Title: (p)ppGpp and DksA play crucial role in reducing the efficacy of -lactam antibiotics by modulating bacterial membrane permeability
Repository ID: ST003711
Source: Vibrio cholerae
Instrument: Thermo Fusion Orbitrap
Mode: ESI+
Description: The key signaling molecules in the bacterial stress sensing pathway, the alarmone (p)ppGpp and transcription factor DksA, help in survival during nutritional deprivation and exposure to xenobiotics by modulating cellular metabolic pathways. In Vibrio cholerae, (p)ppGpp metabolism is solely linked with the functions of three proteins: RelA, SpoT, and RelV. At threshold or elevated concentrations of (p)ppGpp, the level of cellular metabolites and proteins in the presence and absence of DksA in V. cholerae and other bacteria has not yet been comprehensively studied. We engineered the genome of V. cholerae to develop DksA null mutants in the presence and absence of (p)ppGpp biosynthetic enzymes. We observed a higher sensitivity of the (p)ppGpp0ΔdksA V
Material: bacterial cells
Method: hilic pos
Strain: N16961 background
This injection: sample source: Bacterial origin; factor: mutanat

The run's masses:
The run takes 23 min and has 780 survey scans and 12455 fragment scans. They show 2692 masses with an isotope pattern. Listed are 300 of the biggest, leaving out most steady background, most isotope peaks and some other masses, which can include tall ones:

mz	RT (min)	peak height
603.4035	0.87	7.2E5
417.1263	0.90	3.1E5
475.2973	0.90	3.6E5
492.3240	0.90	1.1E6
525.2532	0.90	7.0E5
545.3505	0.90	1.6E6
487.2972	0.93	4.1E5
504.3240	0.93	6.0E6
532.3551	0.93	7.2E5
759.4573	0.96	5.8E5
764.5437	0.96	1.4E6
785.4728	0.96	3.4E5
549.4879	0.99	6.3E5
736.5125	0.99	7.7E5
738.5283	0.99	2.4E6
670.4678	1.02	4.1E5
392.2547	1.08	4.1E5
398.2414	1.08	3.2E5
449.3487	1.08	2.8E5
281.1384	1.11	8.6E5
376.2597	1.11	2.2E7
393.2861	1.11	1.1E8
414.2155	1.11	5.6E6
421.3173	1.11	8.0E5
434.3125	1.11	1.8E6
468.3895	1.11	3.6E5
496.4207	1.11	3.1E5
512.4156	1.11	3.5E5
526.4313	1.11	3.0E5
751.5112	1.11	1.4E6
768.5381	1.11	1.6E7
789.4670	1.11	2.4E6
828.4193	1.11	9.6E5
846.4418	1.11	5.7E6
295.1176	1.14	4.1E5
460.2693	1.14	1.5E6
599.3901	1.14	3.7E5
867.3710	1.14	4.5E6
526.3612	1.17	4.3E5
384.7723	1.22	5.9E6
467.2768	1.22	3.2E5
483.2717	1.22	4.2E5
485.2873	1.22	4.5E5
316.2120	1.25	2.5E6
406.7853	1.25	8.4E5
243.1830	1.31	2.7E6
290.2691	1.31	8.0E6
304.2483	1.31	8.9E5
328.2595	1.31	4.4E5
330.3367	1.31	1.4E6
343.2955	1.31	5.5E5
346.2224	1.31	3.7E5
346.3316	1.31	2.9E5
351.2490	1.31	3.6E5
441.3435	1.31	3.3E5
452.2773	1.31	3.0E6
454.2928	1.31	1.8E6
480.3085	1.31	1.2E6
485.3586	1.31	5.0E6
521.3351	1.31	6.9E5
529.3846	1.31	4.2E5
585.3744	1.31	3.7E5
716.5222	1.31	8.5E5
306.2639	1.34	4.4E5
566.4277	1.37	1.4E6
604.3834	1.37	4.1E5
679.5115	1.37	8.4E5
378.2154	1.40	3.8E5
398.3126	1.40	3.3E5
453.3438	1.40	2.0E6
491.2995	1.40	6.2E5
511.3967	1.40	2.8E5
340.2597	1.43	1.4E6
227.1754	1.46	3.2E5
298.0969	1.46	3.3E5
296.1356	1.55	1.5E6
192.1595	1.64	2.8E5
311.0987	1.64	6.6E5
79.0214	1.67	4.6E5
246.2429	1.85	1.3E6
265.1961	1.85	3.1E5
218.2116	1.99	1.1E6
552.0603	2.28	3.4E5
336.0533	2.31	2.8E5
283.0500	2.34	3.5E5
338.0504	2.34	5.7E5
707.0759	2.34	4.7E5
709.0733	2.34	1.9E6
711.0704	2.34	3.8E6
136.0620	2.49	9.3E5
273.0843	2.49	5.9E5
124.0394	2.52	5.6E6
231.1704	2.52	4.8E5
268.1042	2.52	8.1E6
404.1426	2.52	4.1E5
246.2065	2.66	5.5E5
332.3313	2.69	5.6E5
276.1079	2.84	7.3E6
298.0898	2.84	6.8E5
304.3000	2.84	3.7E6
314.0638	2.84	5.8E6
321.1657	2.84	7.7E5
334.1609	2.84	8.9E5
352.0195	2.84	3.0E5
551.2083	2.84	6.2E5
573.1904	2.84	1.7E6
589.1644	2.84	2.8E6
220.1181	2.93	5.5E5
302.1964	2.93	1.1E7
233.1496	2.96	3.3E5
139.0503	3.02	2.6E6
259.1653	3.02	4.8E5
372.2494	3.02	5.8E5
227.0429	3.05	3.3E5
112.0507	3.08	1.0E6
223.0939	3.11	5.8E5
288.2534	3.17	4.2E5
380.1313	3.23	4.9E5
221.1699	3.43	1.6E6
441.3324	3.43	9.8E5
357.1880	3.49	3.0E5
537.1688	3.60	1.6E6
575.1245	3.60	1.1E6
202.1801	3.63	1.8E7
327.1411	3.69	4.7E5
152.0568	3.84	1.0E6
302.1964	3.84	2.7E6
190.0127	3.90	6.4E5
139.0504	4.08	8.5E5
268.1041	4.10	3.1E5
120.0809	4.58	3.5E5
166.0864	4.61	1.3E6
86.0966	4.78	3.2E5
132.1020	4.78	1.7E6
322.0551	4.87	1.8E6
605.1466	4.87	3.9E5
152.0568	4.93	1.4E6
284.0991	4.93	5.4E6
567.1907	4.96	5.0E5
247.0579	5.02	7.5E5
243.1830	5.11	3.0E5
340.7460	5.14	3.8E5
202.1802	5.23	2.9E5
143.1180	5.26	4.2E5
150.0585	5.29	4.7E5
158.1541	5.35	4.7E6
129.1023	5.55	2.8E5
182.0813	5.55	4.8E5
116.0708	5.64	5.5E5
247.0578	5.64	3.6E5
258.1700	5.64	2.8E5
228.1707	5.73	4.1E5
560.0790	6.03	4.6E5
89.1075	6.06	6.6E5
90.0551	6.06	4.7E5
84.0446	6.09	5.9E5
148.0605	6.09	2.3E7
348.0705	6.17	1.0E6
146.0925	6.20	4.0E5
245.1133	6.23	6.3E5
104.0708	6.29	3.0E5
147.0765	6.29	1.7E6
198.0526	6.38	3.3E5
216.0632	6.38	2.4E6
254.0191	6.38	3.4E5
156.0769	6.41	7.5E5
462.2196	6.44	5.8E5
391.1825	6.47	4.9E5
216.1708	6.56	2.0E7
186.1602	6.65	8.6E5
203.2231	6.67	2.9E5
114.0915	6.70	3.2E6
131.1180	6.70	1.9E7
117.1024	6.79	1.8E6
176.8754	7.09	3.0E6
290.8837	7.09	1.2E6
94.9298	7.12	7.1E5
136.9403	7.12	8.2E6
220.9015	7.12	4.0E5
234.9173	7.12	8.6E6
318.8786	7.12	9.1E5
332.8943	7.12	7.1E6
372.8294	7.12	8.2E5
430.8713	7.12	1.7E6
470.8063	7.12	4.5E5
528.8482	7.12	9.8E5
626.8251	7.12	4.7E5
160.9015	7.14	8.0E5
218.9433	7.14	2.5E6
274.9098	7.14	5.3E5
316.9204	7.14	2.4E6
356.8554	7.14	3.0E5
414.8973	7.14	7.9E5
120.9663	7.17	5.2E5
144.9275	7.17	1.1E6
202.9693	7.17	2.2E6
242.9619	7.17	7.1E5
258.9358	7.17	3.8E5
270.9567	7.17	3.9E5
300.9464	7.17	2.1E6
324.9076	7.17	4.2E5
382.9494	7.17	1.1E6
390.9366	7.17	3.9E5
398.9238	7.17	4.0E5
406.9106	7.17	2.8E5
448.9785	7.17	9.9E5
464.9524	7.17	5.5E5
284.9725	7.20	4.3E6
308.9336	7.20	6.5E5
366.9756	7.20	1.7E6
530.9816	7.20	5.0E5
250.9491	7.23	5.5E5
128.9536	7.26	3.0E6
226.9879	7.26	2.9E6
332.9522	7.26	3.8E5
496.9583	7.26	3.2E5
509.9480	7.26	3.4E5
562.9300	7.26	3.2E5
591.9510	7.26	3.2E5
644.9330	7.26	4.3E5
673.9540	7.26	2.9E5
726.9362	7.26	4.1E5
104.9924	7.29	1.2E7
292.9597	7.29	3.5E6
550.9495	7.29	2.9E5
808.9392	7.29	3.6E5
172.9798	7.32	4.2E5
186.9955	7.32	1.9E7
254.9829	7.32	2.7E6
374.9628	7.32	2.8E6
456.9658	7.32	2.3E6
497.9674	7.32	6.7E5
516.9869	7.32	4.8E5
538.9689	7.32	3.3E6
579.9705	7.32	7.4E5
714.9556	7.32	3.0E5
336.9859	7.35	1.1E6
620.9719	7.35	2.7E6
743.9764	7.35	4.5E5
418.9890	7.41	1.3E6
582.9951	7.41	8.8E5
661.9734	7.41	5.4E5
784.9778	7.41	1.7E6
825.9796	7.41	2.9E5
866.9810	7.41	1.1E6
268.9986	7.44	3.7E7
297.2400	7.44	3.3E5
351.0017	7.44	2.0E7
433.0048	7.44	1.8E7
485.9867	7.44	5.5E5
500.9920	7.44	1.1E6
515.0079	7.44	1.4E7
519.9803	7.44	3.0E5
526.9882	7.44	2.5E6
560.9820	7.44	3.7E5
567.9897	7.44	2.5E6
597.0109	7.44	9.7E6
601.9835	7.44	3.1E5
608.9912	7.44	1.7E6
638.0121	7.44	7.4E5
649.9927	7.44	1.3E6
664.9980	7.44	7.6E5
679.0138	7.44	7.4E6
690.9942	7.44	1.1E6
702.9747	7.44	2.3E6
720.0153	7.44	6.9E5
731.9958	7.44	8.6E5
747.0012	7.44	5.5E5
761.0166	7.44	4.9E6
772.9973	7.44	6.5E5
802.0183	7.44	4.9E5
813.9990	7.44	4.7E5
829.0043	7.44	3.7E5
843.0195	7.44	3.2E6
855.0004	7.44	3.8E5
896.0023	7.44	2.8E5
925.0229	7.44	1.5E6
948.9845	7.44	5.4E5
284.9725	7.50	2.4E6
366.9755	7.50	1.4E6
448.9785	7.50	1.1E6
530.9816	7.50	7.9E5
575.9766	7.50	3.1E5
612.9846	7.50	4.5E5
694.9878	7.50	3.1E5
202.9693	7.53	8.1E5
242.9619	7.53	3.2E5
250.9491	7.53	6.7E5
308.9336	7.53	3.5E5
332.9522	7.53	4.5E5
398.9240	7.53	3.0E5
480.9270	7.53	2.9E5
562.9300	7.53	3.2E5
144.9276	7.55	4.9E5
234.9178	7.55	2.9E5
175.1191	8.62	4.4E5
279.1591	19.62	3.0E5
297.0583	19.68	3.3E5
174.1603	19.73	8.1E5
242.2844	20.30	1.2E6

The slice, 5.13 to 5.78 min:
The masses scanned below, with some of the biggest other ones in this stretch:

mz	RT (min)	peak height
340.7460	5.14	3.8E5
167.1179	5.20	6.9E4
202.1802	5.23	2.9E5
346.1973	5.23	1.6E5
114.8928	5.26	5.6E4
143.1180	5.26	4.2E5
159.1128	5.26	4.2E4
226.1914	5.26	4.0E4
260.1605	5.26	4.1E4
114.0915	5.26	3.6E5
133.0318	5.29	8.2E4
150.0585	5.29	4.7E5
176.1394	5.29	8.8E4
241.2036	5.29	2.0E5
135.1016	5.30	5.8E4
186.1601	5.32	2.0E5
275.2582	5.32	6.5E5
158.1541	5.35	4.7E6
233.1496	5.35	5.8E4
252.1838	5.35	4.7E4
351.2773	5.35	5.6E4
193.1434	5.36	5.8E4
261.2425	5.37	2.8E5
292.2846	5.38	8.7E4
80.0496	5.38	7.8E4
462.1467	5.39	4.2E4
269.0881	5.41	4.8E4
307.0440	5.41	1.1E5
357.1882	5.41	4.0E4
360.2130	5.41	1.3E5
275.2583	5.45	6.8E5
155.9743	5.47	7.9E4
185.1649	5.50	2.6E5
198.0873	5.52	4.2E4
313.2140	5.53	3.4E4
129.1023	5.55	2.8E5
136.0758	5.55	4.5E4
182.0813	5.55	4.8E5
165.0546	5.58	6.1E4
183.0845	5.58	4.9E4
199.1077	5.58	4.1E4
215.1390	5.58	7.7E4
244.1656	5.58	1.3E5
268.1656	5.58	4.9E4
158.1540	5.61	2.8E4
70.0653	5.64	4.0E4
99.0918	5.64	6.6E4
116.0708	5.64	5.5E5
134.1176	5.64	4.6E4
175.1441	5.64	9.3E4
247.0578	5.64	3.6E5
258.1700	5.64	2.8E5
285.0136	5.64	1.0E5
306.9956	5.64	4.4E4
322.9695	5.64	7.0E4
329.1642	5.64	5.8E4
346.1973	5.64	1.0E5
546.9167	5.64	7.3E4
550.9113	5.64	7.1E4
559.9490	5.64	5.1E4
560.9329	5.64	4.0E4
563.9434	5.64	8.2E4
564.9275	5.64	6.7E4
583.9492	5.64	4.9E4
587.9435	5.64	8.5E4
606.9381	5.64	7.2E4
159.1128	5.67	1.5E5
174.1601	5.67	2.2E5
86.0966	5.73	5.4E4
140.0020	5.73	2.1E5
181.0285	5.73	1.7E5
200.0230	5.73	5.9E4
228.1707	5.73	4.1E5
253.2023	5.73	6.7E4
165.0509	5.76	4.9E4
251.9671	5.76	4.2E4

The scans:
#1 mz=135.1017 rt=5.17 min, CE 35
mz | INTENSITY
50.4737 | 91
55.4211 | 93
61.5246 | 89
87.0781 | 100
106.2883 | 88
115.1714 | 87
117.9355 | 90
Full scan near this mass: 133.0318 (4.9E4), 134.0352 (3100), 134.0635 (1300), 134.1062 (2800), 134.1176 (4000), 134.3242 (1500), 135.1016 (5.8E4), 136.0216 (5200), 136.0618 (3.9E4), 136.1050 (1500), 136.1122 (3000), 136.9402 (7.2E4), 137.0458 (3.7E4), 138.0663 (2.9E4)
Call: Composition C6H15O3+; not identified further. A better scan would help confirm this. Much of the strong signal is not assigned to this ion.

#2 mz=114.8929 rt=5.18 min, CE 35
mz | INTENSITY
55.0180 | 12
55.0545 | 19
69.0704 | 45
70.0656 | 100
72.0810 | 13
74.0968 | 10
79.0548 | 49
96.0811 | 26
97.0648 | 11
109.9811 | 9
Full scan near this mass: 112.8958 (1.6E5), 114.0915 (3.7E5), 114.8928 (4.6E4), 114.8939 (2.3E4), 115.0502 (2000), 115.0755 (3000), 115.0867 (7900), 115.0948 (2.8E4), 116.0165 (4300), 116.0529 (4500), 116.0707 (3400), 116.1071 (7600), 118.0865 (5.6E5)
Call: Unassigned. The spectrum may be mixed.

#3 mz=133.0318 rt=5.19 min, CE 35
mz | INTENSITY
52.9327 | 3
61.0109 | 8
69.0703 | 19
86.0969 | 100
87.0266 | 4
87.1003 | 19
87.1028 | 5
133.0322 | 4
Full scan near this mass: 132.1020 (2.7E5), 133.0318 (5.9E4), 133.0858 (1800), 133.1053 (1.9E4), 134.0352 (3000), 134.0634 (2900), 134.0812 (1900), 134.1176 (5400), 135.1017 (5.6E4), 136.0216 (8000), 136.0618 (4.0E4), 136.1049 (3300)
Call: Unassigned.

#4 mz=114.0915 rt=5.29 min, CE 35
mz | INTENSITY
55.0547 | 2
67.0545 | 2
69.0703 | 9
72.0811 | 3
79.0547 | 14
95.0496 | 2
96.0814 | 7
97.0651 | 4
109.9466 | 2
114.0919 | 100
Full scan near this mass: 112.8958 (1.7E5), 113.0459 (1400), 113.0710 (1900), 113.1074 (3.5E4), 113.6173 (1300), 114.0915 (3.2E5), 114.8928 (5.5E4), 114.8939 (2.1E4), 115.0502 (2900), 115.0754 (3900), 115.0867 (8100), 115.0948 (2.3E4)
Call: Composition C6H12NO+; not identified further. (p = 1.00).
Assigned peaks: 114.0919 C6H12NO+ (precursor) | 97.0651 C6H9O+ (NH3 lost) | 96.0814 C6H10N+ (H2O lost) | 79.0547 C6H7+ (H2O + NH3 lost) | 72.0811 C4H10N+ (C2H2O lost) | 69.0703 C5H9+ (CH3NO lost) | 67.0545 C5H7+ (CH5NO lost) | 55.0547 C4H7+ (C2H5NO lost)

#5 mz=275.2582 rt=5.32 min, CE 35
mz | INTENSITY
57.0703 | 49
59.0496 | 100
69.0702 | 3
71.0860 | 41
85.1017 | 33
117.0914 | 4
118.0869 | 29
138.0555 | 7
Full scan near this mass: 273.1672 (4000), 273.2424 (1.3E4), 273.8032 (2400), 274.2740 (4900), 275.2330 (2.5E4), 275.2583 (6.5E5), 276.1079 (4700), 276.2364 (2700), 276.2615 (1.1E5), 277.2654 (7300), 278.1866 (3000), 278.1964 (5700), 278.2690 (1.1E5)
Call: Likely formula C16H34O3 ([M+H]+, ion C16H35O3+). (p = 0.97).
Chance of each structure for C16H34O3 [M+H]+: 1-(1-decoxypropan-2-yloxy)propan-2-ol, CCCCCCCCCCOCC(C)OCC(C)O, p=0.11 | CC(C)CCCC(C)CCOCC(C)OCC(C)O (in silico), p=0.08 | something else, p=0.81
Assigned peaks: 117.0914 C6H13O2+ (C10H22O lost) | 85.1017 C6H13+ (C10H22O3 lost) | 71.0860 C5H11+ | 59.0496 C3H7O+ | 57.0703 C4H9+

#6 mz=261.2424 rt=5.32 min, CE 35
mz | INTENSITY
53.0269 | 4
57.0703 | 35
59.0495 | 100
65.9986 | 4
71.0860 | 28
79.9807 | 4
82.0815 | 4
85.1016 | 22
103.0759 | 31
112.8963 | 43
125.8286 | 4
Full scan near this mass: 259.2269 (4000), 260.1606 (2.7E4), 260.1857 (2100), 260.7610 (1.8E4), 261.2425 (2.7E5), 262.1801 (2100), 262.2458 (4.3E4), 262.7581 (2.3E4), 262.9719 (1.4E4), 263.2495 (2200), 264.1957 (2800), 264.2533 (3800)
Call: Likely formula C15H32O3 ([M+H]+, ion C15H33O3+). (p = 0.97). Class: Organooxygen compounds.
Chance of each structure for C15H32O3 [M+H]+: 1-[2-(2-methoxyethoxy)ethoxy]decane, CCCCCCCCCCOCCOCCOC, p=0.45 | something else, p=0.55
Assigned peaks: 103.0759 C5H11O2+ (C10H22O lost) | 85.1016 C6H13+ (C9H20O3 lost) | 71.0860 C5H11+ (C10H22O3 lost) | 59.0495 C3H7O+ | 57.0703 C4H9+

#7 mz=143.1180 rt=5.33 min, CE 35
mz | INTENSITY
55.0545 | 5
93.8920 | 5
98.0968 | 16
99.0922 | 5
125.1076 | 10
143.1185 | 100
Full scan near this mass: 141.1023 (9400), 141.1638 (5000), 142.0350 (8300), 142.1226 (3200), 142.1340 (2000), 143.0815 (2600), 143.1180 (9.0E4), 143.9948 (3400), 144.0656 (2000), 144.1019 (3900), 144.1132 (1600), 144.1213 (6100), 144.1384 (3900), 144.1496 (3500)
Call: Composition C7H15N2O+; not identified further. (p = 1.00).
Chance of each structure for C7H16N2O2 [M+H-H2O]+: N-Methyllysine, CNCCCCC(N)C(=O)O, p=0.29 | Homolysine*, NCCCCCC(N)C(=O)O, p=0.03 | something else, p=0.68
Assigned peaks: 143.1185 C7H15N2O+ (precursor) | 125.1076 C7H13N2+ (H2O lost) | 99.0922 C5H11N2+ (C2H4O lost) | 98.0968 C6H12N+ (CH3NO lost) | 55.0545 C4H7+ (C3H8N2O lost)

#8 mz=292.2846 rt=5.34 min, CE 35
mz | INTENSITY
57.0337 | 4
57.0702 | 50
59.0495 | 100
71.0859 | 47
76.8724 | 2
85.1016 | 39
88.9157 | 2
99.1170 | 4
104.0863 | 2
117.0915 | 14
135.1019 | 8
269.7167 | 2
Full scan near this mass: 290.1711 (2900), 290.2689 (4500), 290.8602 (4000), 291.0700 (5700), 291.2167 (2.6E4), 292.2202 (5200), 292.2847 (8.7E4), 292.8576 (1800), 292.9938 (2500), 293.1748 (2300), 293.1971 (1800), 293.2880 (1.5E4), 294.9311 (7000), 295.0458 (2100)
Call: Likely formula C16H34O3 ([M+NH4]+, ion C16H38NO3+). (p = 0.95).
Assigned peaks: 135.1019 C6H15O3+ (C10H23N lost) | 117.0915 C6H13O2+ | 99.1170 C7H15+ | 85.1016 C6H13+ | 71.0859 C5H11+ | 59.0495 C3H7O+ | 57.0702 C4H9+ | 57.0337 C3H5O+

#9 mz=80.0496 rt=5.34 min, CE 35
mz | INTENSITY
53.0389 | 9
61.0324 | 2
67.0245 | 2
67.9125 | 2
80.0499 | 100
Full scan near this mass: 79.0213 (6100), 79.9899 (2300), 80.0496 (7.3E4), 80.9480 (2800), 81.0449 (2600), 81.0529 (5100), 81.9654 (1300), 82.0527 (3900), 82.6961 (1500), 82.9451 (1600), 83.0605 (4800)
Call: Composition C5H6N+; not identified further. (p = 1.00).
Assigned peaks: 80.0499 C5H6N+ (precursor) | 53.0389 C4H5+ (HCN lost)

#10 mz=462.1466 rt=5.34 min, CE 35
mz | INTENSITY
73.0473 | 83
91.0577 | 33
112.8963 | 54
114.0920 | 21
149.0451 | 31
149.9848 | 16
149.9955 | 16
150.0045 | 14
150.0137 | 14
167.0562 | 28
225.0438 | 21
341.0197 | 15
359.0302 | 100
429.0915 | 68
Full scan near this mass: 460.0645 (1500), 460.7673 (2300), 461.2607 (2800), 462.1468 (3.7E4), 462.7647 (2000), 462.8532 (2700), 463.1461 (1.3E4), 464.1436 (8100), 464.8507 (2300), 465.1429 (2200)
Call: Reads as siloxane background ion. (p = 0.95)

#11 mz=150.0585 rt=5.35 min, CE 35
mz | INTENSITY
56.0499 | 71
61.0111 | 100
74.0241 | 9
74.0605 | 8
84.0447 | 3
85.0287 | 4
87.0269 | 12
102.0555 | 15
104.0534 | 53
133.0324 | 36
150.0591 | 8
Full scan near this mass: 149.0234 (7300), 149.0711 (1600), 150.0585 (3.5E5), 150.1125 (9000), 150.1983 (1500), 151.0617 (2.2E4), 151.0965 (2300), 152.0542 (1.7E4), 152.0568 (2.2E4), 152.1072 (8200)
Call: C5H11NO2S, seen as [M+H]+. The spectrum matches Methionine, CSCCC(N)C(=O)O (MSI level 2).
Assigned peaks: 150.0591 C5H12NO2S+ (precursor) | 133.0324 C5H9O2S+ (NH3 lost) | 104.0534 C4H10NS+ (CH2O2 lost) | 102.0555 C4H8NO2+ (CH4S lost) | 87.0269 C4H7S+ (CH5NO2 lost) | 85.0287 C4H5O2+ | 84.0447 C4H6NO+ | 74.0605 C3H8NO+ (C2H4OS lost) | 74.0241 C2H4NO2+ (C3H8S lost) | 61.0111 C2H5S+ (C3H7NO2 lost) | 56.0499 C3H6N+ (C2H6O2S lost)

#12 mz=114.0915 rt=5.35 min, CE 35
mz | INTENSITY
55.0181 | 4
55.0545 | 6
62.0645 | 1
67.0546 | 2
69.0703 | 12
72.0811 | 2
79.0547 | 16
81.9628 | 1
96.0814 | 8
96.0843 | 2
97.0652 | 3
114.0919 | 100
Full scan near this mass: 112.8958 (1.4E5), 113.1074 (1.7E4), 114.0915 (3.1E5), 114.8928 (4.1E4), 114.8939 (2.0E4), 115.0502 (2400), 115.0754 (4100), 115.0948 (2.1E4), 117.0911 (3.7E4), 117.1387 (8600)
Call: Composition C6H12NO+; not identified further. (p = 1.00).
Assigned peaks: 114.0919 C6H12NO+ (precursor) | 97.0652 C6H9O+ (NH3 lost) | 96.0814 C6H10N+ (H2O lost) | 79.0547 C6H7+ (H2O + NH3 lost) | 72.0811 C4H10N+ (C2H2O lost) | 69.0703 C5H9+ (CH3NO lost) | 67.0546 C5H7+ (CH5NO lost) | 55.0545 C4H7+ (C2H5NO lost) | 55.0181 C3H3O+ (C3H9N lost)

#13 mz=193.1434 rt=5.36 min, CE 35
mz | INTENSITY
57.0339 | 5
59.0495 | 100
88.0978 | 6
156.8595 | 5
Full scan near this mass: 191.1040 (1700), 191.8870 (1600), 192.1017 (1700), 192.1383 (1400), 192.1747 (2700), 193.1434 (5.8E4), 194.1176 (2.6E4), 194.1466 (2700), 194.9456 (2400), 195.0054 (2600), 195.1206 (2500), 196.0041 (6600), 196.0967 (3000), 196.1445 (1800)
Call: Composition C9H21O4+; not identified further. (p = 0.98).
Assigned peaks: 59.0495 C3H7O+ (C6H14O3 lost) | 57.0339 C3H5O+

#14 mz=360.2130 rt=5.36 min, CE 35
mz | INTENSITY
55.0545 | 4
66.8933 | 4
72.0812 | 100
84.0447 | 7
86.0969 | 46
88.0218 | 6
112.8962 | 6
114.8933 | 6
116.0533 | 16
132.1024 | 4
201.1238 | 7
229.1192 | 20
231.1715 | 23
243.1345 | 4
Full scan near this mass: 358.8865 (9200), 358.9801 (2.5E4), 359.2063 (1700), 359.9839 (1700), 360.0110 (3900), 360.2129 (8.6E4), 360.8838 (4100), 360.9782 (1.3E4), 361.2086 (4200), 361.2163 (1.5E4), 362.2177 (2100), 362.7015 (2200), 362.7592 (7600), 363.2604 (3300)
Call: Likely formula C16H29N3O6 ([M+H]+, ion C16H30N3O6+). (p = 0.98). Class: Carboxylic acids and derivatives.
Assigned peaks: 243.1345 C11H19N2O4+ (C5H11NO2 lost) | 231.1715 C11H23N2O3+ (C5H7NO3 lost) | 229.1192 C10H17N2O4+ (C6H13NO2 lost) | 201.1238 C9H17N2O3+ (C7H13NO3 lost) | 132.1024 C6H14NO2+ | 86.0969 C5H12N+ | 84.0447 C4H6NO+ | 72.0812 C4H10N+

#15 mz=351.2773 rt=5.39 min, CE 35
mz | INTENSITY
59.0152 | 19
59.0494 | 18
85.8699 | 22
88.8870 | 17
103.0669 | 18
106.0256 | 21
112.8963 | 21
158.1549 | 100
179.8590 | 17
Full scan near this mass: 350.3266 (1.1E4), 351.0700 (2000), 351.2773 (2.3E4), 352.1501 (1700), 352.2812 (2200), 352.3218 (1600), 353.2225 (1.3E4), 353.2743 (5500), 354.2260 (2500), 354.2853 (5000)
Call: Unassigned.

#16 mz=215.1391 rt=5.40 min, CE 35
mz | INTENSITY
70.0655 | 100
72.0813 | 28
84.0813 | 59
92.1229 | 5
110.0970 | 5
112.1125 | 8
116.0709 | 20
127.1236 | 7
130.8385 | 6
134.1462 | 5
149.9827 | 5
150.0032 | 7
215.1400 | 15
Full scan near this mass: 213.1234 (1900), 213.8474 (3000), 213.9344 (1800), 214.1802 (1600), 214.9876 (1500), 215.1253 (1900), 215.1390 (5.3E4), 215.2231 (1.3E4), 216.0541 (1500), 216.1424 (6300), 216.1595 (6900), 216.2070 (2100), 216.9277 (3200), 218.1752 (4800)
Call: Likely formula C10H18N2O3 ([M+H]+, ion C10H19N2O3+). (p = 0.89).
Assigned peaks: 215.1400 C10H19N2O3+ (precursor) | 127.1236 C7H15N2+ (C3H4O3 lost) | 116.0709 C5H10NO2+ (C5H9NO lost) | 112.1125 C7H14N+ (C3H5NO3 lost) | 110.0970 C7H12N+ (C3H7NO3 lost) | 84.0813 C5H10N+ (C5H9NO3 lost) | 72.0813 C4H10N+ (C6H9NO3 lost) | 70.0655 C4H8N+ (C6H11NO3 lost)

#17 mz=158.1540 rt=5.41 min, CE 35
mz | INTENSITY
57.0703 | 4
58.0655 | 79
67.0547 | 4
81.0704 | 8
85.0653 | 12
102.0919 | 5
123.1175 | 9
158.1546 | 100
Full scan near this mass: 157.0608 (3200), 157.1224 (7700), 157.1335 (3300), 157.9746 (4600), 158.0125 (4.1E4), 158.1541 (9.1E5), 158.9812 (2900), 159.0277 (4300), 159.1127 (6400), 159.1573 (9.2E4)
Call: Composition C9H20NO+; not identified further. (p = 1.00).
Assigned peaks: 158.1546 C9H20NO+ (precursor) | 123.1175 C9H15+ (H2O + NH3 lost) | 102.0919 C5H12NO+ (C4H8 lost) | 85.0653 C5H9O+ (C4H11N lost) | 81.0704 C6H9+ | 67.0547 C5H7+ | 58.0655 C3H8N+ (C6H12O lost) | 57.0703 C4H9+ (C5H11NO lost)

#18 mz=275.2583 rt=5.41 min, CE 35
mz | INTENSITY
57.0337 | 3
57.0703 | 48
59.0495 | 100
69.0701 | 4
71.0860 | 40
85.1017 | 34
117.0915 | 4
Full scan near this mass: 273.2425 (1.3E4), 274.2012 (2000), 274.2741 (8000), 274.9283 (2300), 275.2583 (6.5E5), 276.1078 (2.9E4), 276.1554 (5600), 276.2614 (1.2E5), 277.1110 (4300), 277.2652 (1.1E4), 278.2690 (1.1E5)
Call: Likely formula C16H34O3 ([M+H]+, ion C16H35O3+). (p = 0.99).
Chance of each structure for C16H34O3 [M+H]+: 1-(1-decoxypropan-2-yloxy)propan-2-ol, CCCCCCCCCCOCC(C)OCC(C)O, p=0.11 | CC(C)CCCC(C)CCOCC(C)OCC(C)O (in silico), p=0.08 | something else, p=0.81
Assigned peaks: 85.1017 C6H13+ (C10H22O3 lost) | 71.0860 C5H11+ | 69.0701 C5H9+ | 59.0495 C3H7O+ | 57.0703 C4H9+

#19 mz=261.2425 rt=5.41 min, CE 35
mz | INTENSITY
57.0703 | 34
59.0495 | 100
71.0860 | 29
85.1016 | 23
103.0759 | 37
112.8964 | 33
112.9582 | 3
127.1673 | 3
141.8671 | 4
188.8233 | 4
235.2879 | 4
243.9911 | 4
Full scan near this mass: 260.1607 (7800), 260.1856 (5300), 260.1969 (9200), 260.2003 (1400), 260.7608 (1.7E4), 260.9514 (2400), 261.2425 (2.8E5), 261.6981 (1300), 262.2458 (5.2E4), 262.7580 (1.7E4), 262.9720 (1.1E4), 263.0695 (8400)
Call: Likely formula C15H32O3 ([M+H]+, ion C15H33O3+). (p = 0.97). Class: Organooxygen compounds.
Chance of each structure for C15H32O3 [M+H]+: 1-[2-(2-methoxyethoxy)ethoxy]decane, CCCCCCCCCCOCCOCCOC, p=0.45 | something else, p=0.55
Assigned peaks: 103.0759 C5H11O2+ (C10H22O lost) | 85.1016 C6H13+ (C9H20O3 lost) | 71.0860 C5H11+ (C10H22O3 lost) | 59.0495 C3H7O+ | 57.0703 C4H9+

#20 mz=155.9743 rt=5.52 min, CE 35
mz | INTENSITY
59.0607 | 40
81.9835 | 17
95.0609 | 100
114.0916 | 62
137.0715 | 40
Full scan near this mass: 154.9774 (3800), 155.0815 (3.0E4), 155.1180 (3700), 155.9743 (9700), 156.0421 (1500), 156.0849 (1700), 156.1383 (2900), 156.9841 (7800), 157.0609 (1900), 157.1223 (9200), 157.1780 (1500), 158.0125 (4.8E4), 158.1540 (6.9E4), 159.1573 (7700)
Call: Unassigned.

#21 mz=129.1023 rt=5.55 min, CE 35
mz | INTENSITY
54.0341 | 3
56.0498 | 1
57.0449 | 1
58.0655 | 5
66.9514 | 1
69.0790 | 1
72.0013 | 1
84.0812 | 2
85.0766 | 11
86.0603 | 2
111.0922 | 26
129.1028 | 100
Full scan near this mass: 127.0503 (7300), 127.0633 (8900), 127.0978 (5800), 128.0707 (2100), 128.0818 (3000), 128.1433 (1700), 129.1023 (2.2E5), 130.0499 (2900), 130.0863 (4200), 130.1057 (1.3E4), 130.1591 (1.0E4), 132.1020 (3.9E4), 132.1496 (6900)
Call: Composition C6H13N2O+; not identified further. (p = 1.00).
Assigned peaks: 129.1028 C6H13N2O+ (precursor) | 111.0922 C6H11N2+ (H2O lost) | 86.0603 C4H8NO+ (C2H5N lost) | 85.0766 C4H9N2+ (C2H4O lost) | 84.0812 C5H10N+ (CH3NO lost) | 58.0655 C3H8N+ (C3H5NO lost) | 57.0449 C2H5N2+ (C4H8O lost) | 56.0498 C3H6N+ (C3H7NO lost) | 54.0341 C3H4N+ (C3H9NO lost)

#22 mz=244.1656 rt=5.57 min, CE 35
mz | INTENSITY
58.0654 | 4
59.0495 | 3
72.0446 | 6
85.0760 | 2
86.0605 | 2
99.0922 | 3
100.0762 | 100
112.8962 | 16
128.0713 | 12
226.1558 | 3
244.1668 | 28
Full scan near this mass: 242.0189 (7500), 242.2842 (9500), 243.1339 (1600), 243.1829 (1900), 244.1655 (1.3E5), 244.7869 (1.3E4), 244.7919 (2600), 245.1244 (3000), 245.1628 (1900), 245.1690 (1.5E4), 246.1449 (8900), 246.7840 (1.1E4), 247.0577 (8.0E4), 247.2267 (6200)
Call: Formula C11H21N3O3 ([M+H]+), rings plus double bonds: 3. No structure assigned.
Assigned peaks: 244.1668 C11H22N3O3+ (precursor) | 128.0713 C6H10NO2+ (C5H12N2O lost) | 100.0762 C5H10NO+ (C6H12N2O2 lost) | 72.0446 C3H6NO+ (C8H16N2O2 lost)

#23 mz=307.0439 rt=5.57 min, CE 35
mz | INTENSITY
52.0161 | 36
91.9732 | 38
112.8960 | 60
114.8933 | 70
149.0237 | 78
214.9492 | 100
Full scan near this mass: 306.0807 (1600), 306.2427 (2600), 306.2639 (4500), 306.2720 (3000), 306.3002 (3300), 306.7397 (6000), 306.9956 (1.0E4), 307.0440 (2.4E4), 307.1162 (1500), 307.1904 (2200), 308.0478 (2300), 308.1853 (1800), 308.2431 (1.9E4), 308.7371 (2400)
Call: Reads as inorganic or metal-containing ion. (p = 0.80)

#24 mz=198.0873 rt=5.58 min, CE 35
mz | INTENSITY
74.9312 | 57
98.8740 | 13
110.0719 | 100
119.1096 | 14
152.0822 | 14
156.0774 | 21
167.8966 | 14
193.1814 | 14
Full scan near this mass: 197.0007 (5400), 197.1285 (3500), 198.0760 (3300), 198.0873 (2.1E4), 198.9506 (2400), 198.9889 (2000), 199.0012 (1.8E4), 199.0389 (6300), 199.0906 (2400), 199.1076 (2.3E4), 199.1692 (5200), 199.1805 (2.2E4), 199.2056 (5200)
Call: [M+H]+ of C8H11N3O3, probably N-Acetylhistidine, CC(=O)NC(Cc1cnc[nH]1)C(=O)O. (p = 0.87). Class: Carboxylic acids and derivatives. A better scan would help confirm this.
Chance of each structure for C8H11N3O3 [M+H]+: N-Acetylhistidine, CC(=O)NC(Cc1cnc[nH]1)C(=O)O, p=0.87 | something else, p=0.13
Assigned peaks: 156.0774 C6H10N3O2+ (C2H2O lost) | 152.0822 C7H10N3O+ (CH2O2 lost) | 110.0719 C5H8N3+ histidine immonium

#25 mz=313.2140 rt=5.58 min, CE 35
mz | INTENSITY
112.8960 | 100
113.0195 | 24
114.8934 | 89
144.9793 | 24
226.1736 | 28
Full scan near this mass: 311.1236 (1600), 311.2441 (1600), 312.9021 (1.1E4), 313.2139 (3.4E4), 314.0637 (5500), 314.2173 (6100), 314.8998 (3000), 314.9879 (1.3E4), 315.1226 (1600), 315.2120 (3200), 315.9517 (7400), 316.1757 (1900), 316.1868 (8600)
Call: Composition C16H34KO3+; not identified further. Another ion of the same compound would help confirm this. Much of the strong signal is not assigned to this ion.

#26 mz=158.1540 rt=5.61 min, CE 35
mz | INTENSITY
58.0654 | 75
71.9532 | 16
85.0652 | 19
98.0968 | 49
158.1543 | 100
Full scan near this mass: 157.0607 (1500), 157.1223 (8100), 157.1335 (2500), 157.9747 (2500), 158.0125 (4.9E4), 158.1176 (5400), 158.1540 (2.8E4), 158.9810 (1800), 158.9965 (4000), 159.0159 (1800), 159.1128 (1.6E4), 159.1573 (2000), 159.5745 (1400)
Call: [M+H]+ of C9H19NO; best candidate, uncertain: 2,2,6,6-Tetramethyl-4-piperidinol, CC1(C)CC(O)CC(C)(C)N1. (p = 0.56) Class: Piperidines. The spectrum may be mixed.
Chance of each structure for C9H19NO [M+H]+: 2,2,6,6-Tetramethyl-4-piperidinol, CC1(C)CC(O)CC(C)(C)N1, p=0.56 | something else, p=0.44
Assigned peaks: 158.1543 C9H20NO+ (precursor) | 98.0968 C6H12N+ (C3H8O lost) | 85.0652 C5H9O+ (C4H11N lost) | 58.0654 C3H8N+ (C6H12O lost)

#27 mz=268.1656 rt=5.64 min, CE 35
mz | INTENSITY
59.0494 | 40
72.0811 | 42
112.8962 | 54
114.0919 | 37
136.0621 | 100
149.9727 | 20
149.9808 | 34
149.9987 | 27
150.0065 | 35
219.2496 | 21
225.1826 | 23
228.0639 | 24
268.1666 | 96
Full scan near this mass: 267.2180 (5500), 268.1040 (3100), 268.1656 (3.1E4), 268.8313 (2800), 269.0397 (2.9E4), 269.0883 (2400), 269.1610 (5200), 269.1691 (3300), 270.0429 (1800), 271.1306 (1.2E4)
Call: Ion formula probably C13H22N3O3+. A better scan would help confirm this.

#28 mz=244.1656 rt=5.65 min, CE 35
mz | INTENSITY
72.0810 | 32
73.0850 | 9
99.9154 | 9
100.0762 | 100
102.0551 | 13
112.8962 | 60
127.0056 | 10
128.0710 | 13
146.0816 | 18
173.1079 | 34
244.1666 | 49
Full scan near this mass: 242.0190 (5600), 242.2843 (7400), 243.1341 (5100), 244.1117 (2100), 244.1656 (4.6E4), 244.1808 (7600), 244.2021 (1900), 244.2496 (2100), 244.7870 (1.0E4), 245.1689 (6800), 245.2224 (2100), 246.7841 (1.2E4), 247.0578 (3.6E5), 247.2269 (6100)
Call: Unknown.

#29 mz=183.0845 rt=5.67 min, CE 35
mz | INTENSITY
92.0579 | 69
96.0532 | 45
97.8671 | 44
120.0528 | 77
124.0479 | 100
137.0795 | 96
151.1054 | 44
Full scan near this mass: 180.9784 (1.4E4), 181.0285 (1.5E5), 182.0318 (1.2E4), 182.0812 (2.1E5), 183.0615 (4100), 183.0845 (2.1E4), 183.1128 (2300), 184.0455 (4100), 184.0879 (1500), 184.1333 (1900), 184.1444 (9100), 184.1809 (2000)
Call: Composition C9H12NO3+; not identified further. What was isolated is the M+1 isotope of that ion.

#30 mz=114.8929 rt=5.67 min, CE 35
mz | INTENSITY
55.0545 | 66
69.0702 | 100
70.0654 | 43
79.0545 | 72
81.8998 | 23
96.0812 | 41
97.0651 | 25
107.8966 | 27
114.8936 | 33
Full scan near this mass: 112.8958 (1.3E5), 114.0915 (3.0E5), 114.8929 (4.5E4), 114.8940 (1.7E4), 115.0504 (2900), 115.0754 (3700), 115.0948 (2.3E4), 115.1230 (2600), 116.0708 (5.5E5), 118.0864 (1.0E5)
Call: No confident match or formula. The spectrum may be mixed.

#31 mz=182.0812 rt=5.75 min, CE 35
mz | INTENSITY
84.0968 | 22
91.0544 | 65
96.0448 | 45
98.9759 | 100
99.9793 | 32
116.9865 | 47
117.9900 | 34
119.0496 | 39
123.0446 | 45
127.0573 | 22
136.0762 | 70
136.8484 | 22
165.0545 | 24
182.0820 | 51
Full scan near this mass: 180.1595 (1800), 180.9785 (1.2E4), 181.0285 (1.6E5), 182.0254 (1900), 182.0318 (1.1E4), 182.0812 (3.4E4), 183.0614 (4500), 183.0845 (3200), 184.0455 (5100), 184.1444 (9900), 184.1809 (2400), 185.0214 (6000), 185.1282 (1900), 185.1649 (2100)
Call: Composition C9H12NO3+; not identified further. A better scan would help confirm this. Much of the strong signal is not assigned to this ion.

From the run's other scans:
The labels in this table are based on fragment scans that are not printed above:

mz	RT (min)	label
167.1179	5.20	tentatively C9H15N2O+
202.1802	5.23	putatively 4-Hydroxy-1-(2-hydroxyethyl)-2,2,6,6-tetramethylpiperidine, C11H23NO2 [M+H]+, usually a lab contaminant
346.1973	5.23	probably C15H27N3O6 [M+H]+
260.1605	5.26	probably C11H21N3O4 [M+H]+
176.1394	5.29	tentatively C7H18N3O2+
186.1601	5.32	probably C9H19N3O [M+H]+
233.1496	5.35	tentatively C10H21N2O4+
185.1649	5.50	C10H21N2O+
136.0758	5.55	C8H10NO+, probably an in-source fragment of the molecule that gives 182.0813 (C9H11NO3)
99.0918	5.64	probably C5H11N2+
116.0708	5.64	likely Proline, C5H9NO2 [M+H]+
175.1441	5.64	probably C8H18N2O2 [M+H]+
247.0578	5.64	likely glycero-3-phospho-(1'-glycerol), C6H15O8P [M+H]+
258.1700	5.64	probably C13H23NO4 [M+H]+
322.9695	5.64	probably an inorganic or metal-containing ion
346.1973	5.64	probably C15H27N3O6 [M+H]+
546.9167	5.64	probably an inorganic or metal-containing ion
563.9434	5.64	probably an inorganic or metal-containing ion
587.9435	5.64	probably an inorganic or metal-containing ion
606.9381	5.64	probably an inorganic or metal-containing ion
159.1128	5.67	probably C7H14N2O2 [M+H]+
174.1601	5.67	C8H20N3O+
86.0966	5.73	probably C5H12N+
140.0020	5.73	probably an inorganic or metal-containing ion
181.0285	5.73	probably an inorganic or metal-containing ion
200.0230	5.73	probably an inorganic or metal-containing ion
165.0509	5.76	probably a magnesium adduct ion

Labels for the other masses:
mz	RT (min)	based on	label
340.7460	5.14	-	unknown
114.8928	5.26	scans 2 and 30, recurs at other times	unknown (perhaps background, or a peak's tail)
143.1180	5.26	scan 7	C7H15N2O+
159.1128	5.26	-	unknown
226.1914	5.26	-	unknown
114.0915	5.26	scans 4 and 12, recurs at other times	C6H12NO+ (perhaps background, or a peak's tail)
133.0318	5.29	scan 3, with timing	probably [M+H-NH3]+ of the molecule that gives 150.0585 (putatively Methionine)
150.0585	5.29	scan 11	putatively Methionine, C5H11NO2S [M+H]+
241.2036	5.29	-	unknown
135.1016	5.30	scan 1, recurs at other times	probably C6H15O3+ (the spectrum may be mixed) (perhaps background, or a peak's tail)
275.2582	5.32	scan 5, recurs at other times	probably C16H34O3 [M+H]+ (perhaps background, or a peak's tail)
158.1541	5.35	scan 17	C9H20NO+
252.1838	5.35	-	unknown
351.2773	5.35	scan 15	unknown
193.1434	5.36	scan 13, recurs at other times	C9H21O4+ (perhaps background, or a peak's tail)
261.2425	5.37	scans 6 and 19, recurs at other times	probably C15H32O3 [M+H]+ (perhaps background, or a peak's tail)
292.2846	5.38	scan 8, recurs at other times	probably C16H34O3 [M+NH4]+ (perhaps background, or a peak's tail)
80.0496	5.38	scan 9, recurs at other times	C5H6N+ (perhaps background, or a peak's tail)
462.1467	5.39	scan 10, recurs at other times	probably a siloxane background ion (perhaps background, or a peak's tail)
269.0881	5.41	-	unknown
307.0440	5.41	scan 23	probably an inorganic or metal-containing ion
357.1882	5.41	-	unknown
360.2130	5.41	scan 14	probably C16H29N3O6 [M+H]+
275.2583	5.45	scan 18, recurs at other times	probably C16H34O3 [M+H]+ (perhaps background, or a peak's tail)
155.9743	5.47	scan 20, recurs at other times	unknown (perhaps background, or a peak's tail)
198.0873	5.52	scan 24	likely N-Acetylhistidine, C8H11N3O3 [M+H]+
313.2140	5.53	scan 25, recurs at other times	probably C16H34KO3+ (the spectrum may be mixed) (perhaps background, or a peak's tail)
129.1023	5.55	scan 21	C6H13N2O+
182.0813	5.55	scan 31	probably C9H12NO3+ (the spectrum may be mixed), which with 199.1077, 165.0546 and 136.0758 fits [M+H]+ of C9H11NO3
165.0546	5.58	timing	probably [M+H-NH3]+ of the molecule that gives 182.0813 (C9H11NO3)
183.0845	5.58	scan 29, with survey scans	probably an isotope peak of 182.0813
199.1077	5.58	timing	probably [M+NH4]+ of the molecule that gives 182.0813 (C9H11NO3)
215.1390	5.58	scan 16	probably C10H18N2O3 [M+H]+
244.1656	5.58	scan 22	probably C11H21N3O3 [M+H]+
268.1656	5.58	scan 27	tentatively C13H22N3O3+
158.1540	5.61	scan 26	tentatively 2,2,6,6-Tetramethyl-4-piperidinol, C9H19NO [M+H]+ (the spectrum may be mixed), usually a lab contaminant
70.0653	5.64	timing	probably an in-source fragment of the molecule that gives 215.1390 (C10H18N2O3)
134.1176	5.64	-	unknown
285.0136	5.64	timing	probably [M+K]+ of the molecule that gives 247.0578 (likely glycero-3-phospho-(1'-glycerol))
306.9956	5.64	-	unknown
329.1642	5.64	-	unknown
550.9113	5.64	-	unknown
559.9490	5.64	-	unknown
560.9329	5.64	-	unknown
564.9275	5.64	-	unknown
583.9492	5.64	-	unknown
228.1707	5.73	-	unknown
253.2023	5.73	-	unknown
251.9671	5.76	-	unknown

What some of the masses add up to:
- At 5.29 min, 2 masses probably come from one molecule, putatively Methionine (C5H11NO2S): 150.0585 [M+H]+ and 133.0318 [M+H-NH3]+.
- At 5.55 min, 4 masses probably come from one molecule, C9H11NO3: 182.0813 [M+H]+, 199.1077 [M+NH4]+, 165.0546 [M+H-NH3]+ and 136.0758 fragment.
- At 5.58 min, 2 masses probably come from one molecule, C10H18N2O3: 215.1390 [M+H]+ and 70.0653 fragment.
- At 5.64 min, 2 masses probably come from one molecule, likely glycero-3-phospho-(1'-glycerol) (C6H15O8P): 247.0578 [M+H]+ and 285.0136 [M+K]+.